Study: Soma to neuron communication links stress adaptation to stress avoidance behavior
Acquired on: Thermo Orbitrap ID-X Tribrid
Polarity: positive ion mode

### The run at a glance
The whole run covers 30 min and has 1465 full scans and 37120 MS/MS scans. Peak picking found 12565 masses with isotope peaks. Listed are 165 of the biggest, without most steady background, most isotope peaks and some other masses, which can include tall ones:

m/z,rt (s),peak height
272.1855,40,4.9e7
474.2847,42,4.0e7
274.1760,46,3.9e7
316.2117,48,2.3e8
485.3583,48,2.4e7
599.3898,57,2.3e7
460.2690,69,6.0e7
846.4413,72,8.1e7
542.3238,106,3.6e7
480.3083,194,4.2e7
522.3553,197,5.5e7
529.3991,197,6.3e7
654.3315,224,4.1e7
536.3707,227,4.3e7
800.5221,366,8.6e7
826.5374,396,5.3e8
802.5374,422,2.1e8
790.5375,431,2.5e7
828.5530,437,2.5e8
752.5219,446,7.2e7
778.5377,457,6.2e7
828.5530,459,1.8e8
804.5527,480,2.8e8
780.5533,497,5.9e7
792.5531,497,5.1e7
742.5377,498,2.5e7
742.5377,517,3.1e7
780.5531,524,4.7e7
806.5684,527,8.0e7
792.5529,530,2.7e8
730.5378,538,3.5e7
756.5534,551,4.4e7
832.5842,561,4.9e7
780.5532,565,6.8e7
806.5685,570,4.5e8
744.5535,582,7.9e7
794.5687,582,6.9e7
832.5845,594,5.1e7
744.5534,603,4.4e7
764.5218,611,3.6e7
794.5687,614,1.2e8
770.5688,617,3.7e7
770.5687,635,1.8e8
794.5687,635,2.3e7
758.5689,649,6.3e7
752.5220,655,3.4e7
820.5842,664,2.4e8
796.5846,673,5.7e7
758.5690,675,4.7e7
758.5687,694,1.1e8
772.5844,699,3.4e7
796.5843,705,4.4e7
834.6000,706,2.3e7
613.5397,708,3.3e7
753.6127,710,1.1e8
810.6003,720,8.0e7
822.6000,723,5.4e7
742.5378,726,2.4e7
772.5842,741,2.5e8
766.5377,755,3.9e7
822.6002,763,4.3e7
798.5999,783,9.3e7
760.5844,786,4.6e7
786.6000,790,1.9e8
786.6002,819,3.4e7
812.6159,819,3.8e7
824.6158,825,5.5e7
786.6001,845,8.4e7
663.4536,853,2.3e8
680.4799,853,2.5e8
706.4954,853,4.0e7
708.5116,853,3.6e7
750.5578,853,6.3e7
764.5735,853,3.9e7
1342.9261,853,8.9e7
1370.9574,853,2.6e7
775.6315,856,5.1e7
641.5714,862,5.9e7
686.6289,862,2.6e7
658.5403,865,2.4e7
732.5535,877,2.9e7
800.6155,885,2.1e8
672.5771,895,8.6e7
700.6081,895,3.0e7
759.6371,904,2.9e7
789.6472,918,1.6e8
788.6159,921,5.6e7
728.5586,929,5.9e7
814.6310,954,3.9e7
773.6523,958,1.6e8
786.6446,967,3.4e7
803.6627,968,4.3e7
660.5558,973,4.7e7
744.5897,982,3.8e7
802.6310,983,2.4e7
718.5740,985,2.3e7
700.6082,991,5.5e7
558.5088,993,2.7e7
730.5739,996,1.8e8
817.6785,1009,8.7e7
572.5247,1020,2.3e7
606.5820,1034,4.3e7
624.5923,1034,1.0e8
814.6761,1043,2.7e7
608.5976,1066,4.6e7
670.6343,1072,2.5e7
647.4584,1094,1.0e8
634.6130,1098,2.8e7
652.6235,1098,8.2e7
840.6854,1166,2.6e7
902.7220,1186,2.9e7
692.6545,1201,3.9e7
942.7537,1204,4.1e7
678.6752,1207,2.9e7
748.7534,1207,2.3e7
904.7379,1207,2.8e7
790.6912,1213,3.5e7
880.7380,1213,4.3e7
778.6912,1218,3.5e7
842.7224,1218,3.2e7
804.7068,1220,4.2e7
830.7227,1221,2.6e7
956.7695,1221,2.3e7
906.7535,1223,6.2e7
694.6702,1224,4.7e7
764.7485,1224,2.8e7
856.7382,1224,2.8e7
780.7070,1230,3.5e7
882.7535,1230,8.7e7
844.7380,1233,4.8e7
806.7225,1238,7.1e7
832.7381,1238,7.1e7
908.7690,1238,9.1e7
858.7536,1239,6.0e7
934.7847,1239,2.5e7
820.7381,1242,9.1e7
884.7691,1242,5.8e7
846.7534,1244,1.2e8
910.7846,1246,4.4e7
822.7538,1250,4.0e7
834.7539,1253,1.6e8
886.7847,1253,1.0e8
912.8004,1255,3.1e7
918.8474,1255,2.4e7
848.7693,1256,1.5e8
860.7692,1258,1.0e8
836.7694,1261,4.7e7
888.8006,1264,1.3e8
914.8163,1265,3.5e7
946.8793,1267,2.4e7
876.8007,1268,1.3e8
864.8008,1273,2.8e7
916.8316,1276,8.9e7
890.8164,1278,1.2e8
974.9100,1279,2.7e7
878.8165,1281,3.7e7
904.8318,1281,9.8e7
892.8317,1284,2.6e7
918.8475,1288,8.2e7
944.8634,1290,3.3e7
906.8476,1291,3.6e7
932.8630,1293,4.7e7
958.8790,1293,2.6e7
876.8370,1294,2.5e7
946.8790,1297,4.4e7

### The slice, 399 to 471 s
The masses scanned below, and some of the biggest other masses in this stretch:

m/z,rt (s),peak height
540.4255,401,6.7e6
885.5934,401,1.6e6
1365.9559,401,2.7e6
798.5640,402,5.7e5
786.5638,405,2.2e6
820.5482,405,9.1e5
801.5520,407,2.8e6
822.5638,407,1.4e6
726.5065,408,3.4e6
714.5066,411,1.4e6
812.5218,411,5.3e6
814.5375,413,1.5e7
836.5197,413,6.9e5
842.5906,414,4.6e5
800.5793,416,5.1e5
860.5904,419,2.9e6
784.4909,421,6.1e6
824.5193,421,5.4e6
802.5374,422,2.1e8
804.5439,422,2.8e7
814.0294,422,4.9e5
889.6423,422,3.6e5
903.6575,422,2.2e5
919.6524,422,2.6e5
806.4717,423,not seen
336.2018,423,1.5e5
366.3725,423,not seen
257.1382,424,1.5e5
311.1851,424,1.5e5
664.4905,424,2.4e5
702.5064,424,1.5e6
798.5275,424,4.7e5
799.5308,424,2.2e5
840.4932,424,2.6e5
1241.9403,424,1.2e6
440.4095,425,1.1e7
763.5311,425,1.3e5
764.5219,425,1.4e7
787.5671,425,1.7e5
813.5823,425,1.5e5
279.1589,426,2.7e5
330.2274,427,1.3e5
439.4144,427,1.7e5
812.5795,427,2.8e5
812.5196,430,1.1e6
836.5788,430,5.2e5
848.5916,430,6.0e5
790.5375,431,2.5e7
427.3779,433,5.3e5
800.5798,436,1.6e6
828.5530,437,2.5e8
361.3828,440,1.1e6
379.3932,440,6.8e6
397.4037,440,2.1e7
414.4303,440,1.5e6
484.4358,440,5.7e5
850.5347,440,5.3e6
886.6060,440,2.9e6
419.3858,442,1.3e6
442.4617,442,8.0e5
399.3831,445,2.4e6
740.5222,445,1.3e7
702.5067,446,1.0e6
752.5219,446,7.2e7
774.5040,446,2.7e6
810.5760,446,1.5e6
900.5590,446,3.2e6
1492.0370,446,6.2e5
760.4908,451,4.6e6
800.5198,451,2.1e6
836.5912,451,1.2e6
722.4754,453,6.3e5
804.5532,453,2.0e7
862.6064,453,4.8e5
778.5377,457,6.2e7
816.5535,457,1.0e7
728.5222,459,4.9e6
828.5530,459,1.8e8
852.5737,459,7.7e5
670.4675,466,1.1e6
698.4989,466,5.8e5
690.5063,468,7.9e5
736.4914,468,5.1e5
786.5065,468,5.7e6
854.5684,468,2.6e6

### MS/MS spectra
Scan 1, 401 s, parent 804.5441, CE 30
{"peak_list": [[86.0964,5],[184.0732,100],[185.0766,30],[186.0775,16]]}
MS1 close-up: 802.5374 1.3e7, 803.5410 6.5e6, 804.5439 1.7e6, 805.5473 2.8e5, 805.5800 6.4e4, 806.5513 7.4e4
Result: Ion formula C46H77NO8P+; adduct and structure open. Likely class: Glycerophospholipids. What was isolated is the M+2 isotope of that ion.

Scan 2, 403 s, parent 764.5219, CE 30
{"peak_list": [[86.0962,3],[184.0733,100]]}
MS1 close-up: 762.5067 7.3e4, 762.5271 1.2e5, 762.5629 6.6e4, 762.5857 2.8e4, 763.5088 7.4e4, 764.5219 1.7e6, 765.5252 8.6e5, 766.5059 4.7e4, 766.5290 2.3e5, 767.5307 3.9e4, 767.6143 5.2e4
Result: Ion formula probably C43H75NO8P+.
Peak formulas, by exact mass: 184.0733 C5H15NO4P+

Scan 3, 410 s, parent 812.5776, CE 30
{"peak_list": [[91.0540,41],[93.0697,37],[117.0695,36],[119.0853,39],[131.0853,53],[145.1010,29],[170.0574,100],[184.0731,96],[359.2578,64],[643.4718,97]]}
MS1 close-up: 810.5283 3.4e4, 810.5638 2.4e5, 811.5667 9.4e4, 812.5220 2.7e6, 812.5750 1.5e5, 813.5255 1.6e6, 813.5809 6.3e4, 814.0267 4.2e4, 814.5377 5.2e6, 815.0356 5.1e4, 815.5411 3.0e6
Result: Ion formula probably C45H83NO9P+. The spectrum may be mixed.
Peak formulas, by exact mass: 91.0540 C7H7+; 93.0697 C7H9+; 117.0695 C9H9+; 119.0853 C9H11+; 131.0853 C10H11+; 145.1010 C11H13+; 170.0574 C4H13NO4P+; 184.0731 C5H15NO4P+; 359.2578 C23H35O3+

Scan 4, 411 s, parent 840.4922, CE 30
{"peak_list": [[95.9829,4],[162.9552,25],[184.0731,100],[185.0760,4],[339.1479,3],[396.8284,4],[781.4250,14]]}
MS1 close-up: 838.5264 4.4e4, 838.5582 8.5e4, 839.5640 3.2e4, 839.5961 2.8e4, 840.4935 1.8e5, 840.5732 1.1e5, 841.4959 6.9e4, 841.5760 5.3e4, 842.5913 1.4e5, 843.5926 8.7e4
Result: Ion formula probably C46H76KNO8P+. This ion alone may not settle the call.
Peak formulas, by exact mass: 162.9552 C2H5KO4P+

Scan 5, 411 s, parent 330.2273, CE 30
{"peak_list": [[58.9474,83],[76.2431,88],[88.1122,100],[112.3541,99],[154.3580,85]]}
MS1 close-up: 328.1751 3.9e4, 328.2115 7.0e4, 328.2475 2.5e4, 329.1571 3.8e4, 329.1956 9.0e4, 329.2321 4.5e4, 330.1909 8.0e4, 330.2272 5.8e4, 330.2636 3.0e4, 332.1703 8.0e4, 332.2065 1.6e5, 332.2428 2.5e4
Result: Ion formula C17H32NO5+; adduct and structure open. A better scan would help confirm this. Some main peaks are unassigned, so the spectrum may be mixed. The spectrum may be mixed.

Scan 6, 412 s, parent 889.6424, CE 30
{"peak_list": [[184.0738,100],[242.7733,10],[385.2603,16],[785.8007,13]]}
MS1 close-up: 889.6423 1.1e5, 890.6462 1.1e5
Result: Ion formula probably C51H90N2O8P+.
Peak formulas, by exact mass: 184.0738 C5H15NO4P+; 385.2603 C20H38N2O3P+

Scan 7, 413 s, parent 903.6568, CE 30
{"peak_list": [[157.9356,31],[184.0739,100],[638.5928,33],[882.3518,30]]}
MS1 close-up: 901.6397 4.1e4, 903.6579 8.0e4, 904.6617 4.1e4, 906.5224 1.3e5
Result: Tentatively the lipid PC 44:8 (C52H88NO8P, [M+NH4]+). A better scan would help confirm this.
Peak formulas, by exact mass: 184.0739 C5H15NO4P+

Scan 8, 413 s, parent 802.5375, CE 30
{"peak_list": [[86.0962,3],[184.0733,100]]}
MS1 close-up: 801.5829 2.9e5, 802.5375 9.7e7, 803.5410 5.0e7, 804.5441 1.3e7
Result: Elutes with scan 4, and together they fit one molecule, C46H76NO8P, as [M+K]+ there and [M+H]+ here. The ion is then C46H77NO8P+.
Peak formulas, by exact mass: 184.0733 C5H15NO4P+

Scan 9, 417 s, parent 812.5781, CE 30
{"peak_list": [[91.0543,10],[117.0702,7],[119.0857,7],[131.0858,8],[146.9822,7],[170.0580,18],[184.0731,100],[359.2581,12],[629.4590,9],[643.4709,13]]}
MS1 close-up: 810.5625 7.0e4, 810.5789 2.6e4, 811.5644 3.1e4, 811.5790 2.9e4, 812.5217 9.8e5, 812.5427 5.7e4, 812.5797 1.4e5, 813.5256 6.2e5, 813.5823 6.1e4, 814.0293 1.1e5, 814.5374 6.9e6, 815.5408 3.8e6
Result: Ion formula C45H83NO9P+; adduct and structure open. Likely class: Glycerophospholipids. A better scan would help confirm this. The spectrum may be mixed.
Peak formulas, by exact mass: 91.0543 C7H7+; 117.0702 C9H9+; 119.0857 C9H11+; 131.0858 C10H11+; 170.0580 C4H13NO4P+; 184.0731 C5H15NO4P+; 359.2581 C23H35O3+

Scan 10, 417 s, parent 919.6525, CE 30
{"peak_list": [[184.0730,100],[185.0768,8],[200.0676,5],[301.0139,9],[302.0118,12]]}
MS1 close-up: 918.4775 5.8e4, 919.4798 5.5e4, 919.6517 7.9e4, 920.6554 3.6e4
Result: Likely the lipid PC 44:8;O (C52H88NO9P, [M+NH4]+).
Peak formulas, by exact mass: 184.0730 C5H15NO4P+; 200.0676 C5H15NO5P+

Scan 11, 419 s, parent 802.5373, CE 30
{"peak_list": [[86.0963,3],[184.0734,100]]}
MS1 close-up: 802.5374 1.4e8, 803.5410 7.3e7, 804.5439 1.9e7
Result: Comes out with scan 4, and together they fit one molecule, C46H76NO8P, as [M+K]+ there and [M+H]+ here. That would make the ion C46H77NO8P+.
Peak formulas, by exact mass: 184.0734 C5H15NO4P+

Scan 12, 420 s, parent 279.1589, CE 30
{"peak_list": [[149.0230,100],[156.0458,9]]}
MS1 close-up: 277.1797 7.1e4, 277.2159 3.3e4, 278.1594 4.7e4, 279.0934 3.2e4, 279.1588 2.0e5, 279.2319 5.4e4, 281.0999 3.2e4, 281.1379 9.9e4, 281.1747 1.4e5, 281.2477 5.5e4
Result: Likely formula C16H22O4 ([M+H]+, ion C16H23O4+). Likely class: Benzene and substituted derivatives. A better scan would help confirm this.
Possible structures for C16H22O4 [M+H]+ (probability): Dibutyl phthalate, CCCCOC(=O)c1ccccc1C(=O)OCCCC: 0.29; Diisobutyl phthalate, CC(C)COC(=O)c1ccccc1C(=O)OCC(C)C: 0.15; Octyl hydrogen phthalate, CCCCCCCCOC(=O)c1ccccc1C(=O)O: 0.03; none of these: 0.53
Peak formulas, by exact mass: 149.0230 C8H5O3+

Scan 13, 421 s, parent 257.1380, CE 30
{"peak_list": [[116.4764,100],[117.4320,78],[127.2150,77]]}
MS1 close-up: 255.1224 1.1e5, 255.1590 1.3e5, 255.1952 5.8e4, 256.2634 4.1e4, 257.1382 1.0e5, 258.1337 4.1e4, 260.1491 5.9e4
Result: Ion formula probably C13H21O5+. This ion alone may not settle the call. Some main peaks are unassigned, so the spectrum may be mixed.

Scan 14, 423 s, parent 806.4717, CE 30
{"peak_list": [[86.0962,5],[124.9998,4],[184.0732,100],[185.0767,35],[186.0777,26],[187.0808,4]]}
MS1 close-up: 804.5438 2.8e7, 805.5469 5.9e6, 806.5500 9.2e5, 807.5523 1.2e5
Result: Ion formula C45H70NNaO8P+; adduct and structure open. Likely class: Glycerophospholipids. This ion alone may not settle the call.
Peak formulas, by exact mass: 86.0962 C5H12N+

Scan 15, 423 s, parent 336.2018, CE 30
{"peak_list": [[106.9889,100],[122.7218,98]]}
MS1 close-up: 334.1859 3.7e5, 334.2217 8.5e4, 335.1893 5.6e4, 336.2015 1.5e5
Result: Ion formula probably C15H30NO7+. This ion alone may not settle the call. Some main peaks are unassigned, so the spectrum may be mixed.

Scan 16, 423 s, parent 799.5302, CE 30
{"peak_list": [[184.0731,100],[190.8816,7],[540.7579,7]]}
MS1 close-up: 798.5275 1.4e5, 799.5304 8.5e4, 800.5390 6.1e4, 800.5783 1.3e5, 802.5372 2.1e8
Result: Ion formula probably C43H77NO10P+. Likely class: Glycerophospholipids. What was isolated is the M+1 isotope of that ion.

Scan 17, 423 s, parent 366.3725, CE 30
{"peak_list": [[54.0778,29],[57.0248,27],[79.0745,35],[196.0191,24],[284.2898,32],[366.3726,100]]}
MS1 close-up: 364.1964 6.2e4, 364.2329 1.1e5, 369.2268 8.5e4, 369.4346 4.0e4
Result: Ion formula probably C24H48NO+. A better scan would help confirm this. Some main peaks are unassigned, so the spectrum may be mixed.

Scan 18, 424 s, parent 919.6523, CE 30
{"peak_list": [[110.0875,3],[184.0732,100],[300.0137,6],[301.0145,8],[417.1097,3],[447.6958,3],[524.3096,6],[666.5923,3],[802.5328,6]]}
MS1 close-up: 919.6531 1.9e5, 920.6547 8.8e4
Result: Tentatively the lipid PC 44:8;O (C52H88NO9P, [M+NH4]+).
Peak formulas, by exact mass: 184.0732 C5H15NO4P+

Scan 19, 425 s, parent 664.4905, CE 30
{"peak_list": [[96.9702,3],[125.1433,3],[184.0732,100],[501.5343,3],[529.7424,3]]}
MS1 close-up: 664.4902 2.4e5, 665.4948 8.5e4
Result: [M+H]+ of PC 27:0, C35H70NO8P (rule-based lipid annotation).
Peak formulas, by exact mass: 184.0732 C5H15NO4P+

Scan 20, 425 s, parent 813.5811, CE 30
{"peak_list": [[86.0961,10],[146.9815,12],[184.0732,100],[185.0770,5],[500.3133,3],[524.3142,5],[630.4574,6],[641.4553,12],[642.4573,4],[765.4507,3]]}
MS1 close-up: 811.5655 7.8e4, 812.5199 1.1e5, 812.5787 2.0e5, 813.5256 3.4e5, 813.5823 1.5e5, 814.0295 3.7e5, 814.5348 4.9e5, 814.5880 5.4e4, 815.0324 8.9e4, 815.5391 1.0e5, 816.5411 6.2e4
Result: Ion formula probably C45H83NO9P+. The spectrum may be mixed.

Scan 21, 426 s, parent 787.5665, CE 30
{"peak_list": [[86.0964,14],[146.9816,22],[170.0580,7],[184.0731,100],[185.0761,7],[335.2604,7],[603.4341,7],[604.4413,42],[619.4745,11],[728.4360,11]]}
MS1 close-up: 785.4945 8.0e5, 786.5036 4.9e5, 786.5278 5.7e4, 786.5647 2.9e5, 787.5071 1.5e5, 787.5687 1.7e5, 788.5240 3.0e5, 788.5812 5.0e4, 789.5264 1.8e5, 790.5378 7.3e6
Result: Ion formula probably C43H81NO9P+.

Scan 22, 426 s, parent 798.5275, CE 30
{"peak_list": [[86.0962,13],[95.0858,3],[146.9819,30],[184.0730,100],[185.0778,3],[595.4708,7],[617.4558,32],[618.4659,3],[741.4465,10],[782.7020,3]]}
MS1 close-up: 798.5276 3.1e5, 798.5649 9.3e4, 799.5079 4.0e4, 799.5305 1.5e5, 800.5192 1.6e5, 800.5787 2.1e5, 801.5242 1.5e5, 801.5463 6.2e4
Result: Likely the lipid PS 37:4 (C43H76NO10P, [M+H]+).
Peak formulas, by exact mass: 86.0962 C5H12N+; 184.0730 C5H15NO4P+; 595.4708 C39H63O4+; 617.4558 C41H61O4+

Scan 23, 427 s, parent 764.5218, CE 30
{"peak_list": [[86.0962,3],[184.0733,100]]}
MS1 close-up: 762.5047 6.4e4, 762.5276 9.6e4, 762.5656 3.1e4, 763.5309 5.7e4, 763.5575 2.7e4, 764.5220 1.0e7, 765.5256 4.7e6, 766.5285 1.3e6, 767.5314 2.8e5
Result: Ion formula probably C43H75NO8P+.
Peak formulas, by exact mass: 184.0733 C5H15NO4P+

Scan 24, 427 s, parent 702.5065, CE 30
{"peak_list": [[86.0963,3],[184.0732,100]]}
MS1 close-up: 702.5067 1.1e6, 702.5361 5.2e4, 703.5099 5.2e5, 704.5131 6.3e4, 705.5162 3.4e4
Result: Likely formula C38H72NO8P ([M+H]+, ion C38H73NO8P+). Likely class: Glycerophospholipids.
Peak formulas, by exact mass: 184.0732 C5H15NO4P+

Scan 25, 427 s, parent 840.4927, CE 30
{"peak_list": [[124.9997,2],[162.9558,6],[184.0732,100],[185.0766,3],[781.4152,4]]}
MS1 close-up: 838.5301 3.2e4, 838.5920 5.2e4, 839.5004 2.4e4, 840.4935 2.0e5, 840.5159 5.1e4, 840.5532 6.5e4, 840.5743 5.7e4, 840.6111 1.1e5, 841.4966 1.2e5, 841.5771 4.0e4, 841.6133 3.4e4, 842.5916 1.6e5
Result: This mass peaks at the same time as that of scan 8, and together they fit one molecule, C46H76NO8P, as [M+H]+ there and [M+K]+ here. So this ion is probably C46H76KNO8P+.
Peak formulas, by exact mass: 162.9558 C2H5KO4P+

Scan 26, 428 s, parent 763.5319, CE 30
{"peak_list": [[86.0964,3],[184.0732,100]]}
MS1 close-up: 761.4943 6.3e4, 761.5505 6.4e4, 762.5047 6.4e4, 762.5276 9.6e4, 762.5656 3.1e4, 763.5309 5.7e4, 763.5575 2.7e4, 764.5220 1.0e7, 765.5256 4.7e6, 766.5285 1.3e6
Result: Likely the lipid PS 34:1 (C40H76NO10P, [M+H]+). What was isolated is the M+1 isotope of that ion.

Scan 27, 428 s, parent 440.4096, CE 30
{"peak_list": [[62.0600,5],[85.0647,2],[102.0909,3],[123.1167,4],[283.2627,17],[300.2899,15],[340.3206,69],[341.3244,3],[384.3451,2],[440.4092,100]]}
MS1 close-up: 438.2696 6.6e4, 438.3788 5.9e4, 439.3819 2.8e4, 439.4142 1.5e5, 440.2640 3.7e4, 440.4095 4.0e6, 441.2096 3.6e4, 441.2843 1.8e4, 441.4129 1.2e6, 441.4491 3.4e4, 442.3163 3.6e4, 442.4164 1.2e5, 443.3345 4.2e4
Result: Likely formula C27H53NO3 ([M+H]+, ion C27H54NO3+). Likely class: Fatty Acyls.
Possible structures for C27H53NO3 [M+H]+ (probability): CCCCCCCCCCCCCCCC(=O)OCCN1C(C)(C)CC(O)CC1(C)C (in silico): 0.20; none of these: 0.80
Peak formulas, by exact mass: 62.0600 C2H8NO+; 102.0909 C5H12NO+; 123.1167 C9H15+; 283.2627 C18H35O2+; 300.2899 C18H38NO2+; 340.3206 C21H42NO2+; 440.4092 C27H54NO3+ precursor

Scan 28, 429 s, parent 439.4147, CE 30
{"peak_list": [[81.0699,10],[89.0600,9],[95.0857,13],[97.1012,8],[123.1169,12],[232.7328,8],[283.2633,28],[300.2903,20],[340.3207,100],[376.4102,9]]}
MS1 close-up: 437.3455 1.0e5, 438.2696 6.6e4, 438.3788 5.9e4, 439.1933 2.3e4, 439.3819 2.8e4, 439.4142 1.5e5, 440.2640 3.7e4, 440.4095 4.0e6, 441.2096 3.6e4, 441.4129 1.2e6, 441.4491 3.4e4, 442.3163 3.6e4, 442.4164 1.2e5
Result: Ion formula probably C28H55O3+. This ion alone may not settle the call. Some main peaks are unassigned, so the spectrum may be mixed.

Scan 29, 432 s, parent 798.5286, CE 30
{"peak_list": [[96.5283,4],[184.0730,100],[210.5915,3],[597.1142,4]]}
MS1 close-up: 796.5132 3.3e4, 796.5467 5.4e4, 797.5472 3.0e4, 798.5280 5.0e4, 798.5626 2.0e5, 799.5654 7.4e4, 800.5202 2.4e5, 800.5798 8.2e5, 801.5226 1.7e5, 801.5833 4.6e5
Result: Ion formula probably C43H77NO10P+. A better scan would help confirm this. The spectrum may be mixed.
Peak formulas, by exact mass: 184.0730 C5H15NO4P+

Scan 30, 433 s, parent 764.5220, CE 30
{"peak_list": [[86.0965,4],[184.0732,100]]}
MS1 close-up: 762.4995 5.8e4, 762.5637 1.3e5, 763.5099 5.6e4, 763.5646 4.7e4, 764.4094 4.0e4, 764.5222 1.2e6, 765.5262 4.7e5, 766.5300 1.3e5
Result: Ion formula probably C43H75NO8P+.
Peak formulas, by exact mass: 184.0732 C5H15NO4P+

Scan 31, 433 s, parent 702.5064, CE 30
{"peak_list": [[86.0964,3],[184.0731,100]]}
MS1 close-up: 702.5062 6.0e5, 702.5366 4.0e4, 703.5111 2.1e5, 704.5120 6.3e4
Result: Fragments are those of a phosphatidylcholine. Mass fits PC 30:2, C38H72NO8P, as [M+H]+.
Peak formulas, by exact mass: 184.0731 C5H15NO4P+

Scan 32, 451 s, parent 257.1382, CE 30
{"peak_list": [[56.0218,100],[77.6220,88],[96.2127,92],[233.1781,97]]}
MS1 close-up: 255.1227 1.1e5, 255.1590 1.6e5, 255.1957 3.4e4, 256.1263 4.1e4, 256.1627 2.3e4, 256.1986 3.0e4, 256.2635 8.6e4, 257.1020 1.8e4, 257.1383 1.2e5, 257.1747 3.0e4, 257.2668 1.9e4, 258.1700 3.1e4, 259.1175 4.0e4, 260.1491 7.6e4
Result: Ion formula probably C13H21O5+. This ion alone may not settle the call. Some main peaks are unassigned, so the spectrum may be mixed.

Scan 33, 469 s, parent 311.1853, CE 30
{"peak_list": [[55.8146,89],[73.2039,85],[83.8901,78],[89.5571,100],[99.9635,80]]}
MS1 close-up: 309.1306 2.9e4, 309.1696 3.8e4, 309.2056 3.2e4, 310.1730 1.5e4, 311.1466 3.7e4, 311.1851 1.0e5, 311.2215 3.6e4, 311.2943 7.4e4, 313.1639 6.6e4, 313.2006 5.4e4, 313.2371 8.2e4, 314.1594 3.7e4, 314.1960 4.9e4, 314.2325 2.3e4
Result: Ion formula probably C17H27O5+. This ion alone may not settle the call. Some main peaks are unassigned, so the spectrum may be mixed. The spectrum may be mixed.

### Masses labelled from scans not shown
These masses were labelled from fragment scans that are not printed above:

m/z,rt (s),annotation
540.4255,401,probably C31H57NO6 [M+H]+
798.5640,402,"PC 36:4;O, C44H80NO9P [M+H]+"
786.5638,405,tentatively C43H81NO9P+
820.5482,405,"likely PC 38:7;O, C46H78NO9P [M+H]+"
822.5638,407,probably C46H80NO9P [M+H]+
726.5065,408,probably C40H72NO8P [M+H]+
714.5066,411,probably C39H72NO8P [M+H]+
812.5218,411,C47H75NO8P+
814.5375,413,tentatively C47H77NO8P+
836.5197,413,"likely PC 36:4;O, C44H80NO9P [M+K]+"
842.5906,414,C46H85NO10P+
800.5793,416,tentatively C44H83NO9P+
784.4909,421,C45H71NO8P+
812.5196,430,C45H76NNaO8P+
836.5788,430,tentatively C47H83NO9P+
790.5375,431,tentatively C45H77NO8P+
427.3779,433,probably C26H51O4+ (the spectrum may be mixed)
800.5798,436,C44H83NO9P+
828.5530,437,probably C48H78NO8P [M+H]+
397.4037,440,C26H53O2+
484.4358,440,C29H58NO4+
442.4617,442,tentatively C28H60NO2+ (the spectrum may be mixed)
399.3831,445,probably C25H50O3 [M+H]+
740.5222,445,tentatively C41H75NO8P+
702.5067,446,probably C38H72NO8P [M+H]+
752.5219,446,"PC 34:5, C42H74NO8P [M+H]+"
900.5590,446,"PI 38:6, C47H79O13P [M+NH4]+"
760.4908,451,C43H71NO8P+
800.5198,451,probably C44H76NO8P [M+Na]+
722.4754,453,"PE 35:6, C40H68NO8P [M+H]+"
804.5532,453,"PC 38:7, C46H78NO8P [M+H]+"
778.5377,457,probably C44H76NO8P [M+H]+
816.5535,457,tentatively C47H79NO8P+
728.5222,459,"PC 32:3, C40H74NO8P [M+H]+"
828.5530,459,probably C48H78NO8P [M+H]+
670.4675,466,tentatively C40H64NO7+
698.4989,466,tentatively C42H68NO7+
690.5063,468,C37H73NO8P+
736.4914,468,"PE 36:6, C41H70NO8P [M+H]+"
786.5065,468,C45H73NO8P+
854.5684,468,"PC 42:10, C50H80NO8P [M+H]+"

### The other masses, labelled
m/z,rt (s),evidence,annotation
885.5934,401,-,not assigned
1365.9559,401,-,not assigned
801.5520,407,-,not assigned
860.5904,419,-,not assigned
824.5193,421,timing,probably [M+Na]+ of the molecule that gives 802.5374 (C46H76NO8P)
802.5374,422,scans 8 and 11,probably C46H76NO8P [M+H]+
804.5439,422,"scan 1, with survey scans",probably an isotope peak of 802.5374
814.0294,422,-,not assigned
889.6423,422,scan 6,tentatively C51H90N2O8P+
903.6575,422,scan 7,"tentatively PC 44:8, C52H88NO8P [M+NH4]+"
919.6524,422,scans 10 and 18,"likely PC 44:8;O, C52H88NO9P [M+NH4]+"
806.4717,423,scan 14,"probably C45H70NNaO8P+ (not in the survey scan, so doubtful)"
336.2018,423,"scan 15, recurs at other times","tentatively C15H30NO7+ (the spectrum may be mixed) (perhaps background, or a peak's tail)"
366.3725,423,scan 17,"tentatively C24H48NO+ (the spectrum may be mixed) (not in the survey scan, so doubtful)"
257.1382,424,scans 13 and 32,tentatively C13H21O5+ (the spectrum may be mixed)
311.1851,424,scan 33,tentatively C17H27O5+ (the spectrum may be mixed)
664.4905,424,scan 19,"PC 27:0, C35H70NO8P [M+H]+"
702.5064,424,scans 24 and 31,"PC 30:2, C38H72NO8P [M+H]+"
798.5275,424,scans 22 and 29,"likely PS 37:4, C43H76NO10P [M+H]+"
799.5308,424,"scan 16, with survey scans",probably an isotope peak of 798.5275
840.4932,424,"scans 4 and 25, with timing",probably [M+K]+ of the molecule that gives 802.5374 (C46H76NO8P)
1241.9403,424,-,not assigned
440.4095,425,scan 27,probably C27H53NO3 [M+H]+
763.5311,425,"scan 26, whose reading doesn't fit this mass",not assigned
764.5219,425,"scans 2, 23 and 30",tentatively C43H75NO8P+
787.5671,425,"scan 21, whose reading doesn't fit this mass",not assigned
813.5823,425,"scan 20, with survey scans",probably an isotope peak of 812.5795
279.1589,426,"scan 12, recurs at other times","probably C16H22O4 [M+H]+ (perhaps background, or a peak's tail)"
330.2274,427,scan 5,probably C17H32NO5+ (the spectrum may be mixed)
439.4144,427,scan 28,tentatively C28H55O3+ (the spectrum may be mixed)
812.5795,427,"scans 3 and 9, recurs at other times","tentatively C45H83NO9P+ (the spectrum may be mixed) (perhaps background, or a peak's tail)"
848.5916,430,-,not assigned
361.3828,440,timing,probably [M+H-2H2O]+ of the molecule that gives 397.4037 (C26H52O2)
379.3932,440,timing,probably [M+H-H2O]+ of the molecule that gives 397.4037 (C26H52O2)
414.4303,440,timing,probably [M+NH4]+ of the molecule that gives 397.4037 (C26H52O2)
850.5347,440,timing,probably [M+Na]+ of the molecule that gives 828.5530 (C48H78NO8P)
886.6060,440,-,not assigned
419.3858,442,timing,probably [M+Na]+ of the molecule that gives 397.4037 (C26H52O2)
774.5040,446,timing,probably [M+Na]+ of the molecule that gives 752.5219 (PC 34:5)
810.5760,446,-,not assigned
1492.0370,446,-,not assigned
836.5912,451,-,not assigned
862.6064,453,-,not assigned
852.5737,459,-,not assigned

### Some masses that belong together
- At 422 s, 3 masses probably come from one molecule, C46H76NO8P: 802.5374 [M+H]+, 824.5193 [M+Na]+ and 840.4932 [M+K]+.
- At 437 s, 2 masses probably come from one molecule, C48H78NO8P: 828.5530 [M+H]+ and 850.5347 [M+Na]+.
- At 440 s, 5 masses probably come from one molecule, C26H52O2: 397.4037 [M+H]+, 419.3858 [M+Na]+, 414.4303 [M+NH4]+, 379.3932 [M+H-H2O]+ and 361.3828 [M+H-2H2O]+.
- At 446 s, 2 masses probably come from one molecule, PC 34:5 (C42H74NO8P): 752.5219 [M+H]+ and 774.5040 [M+Na]+.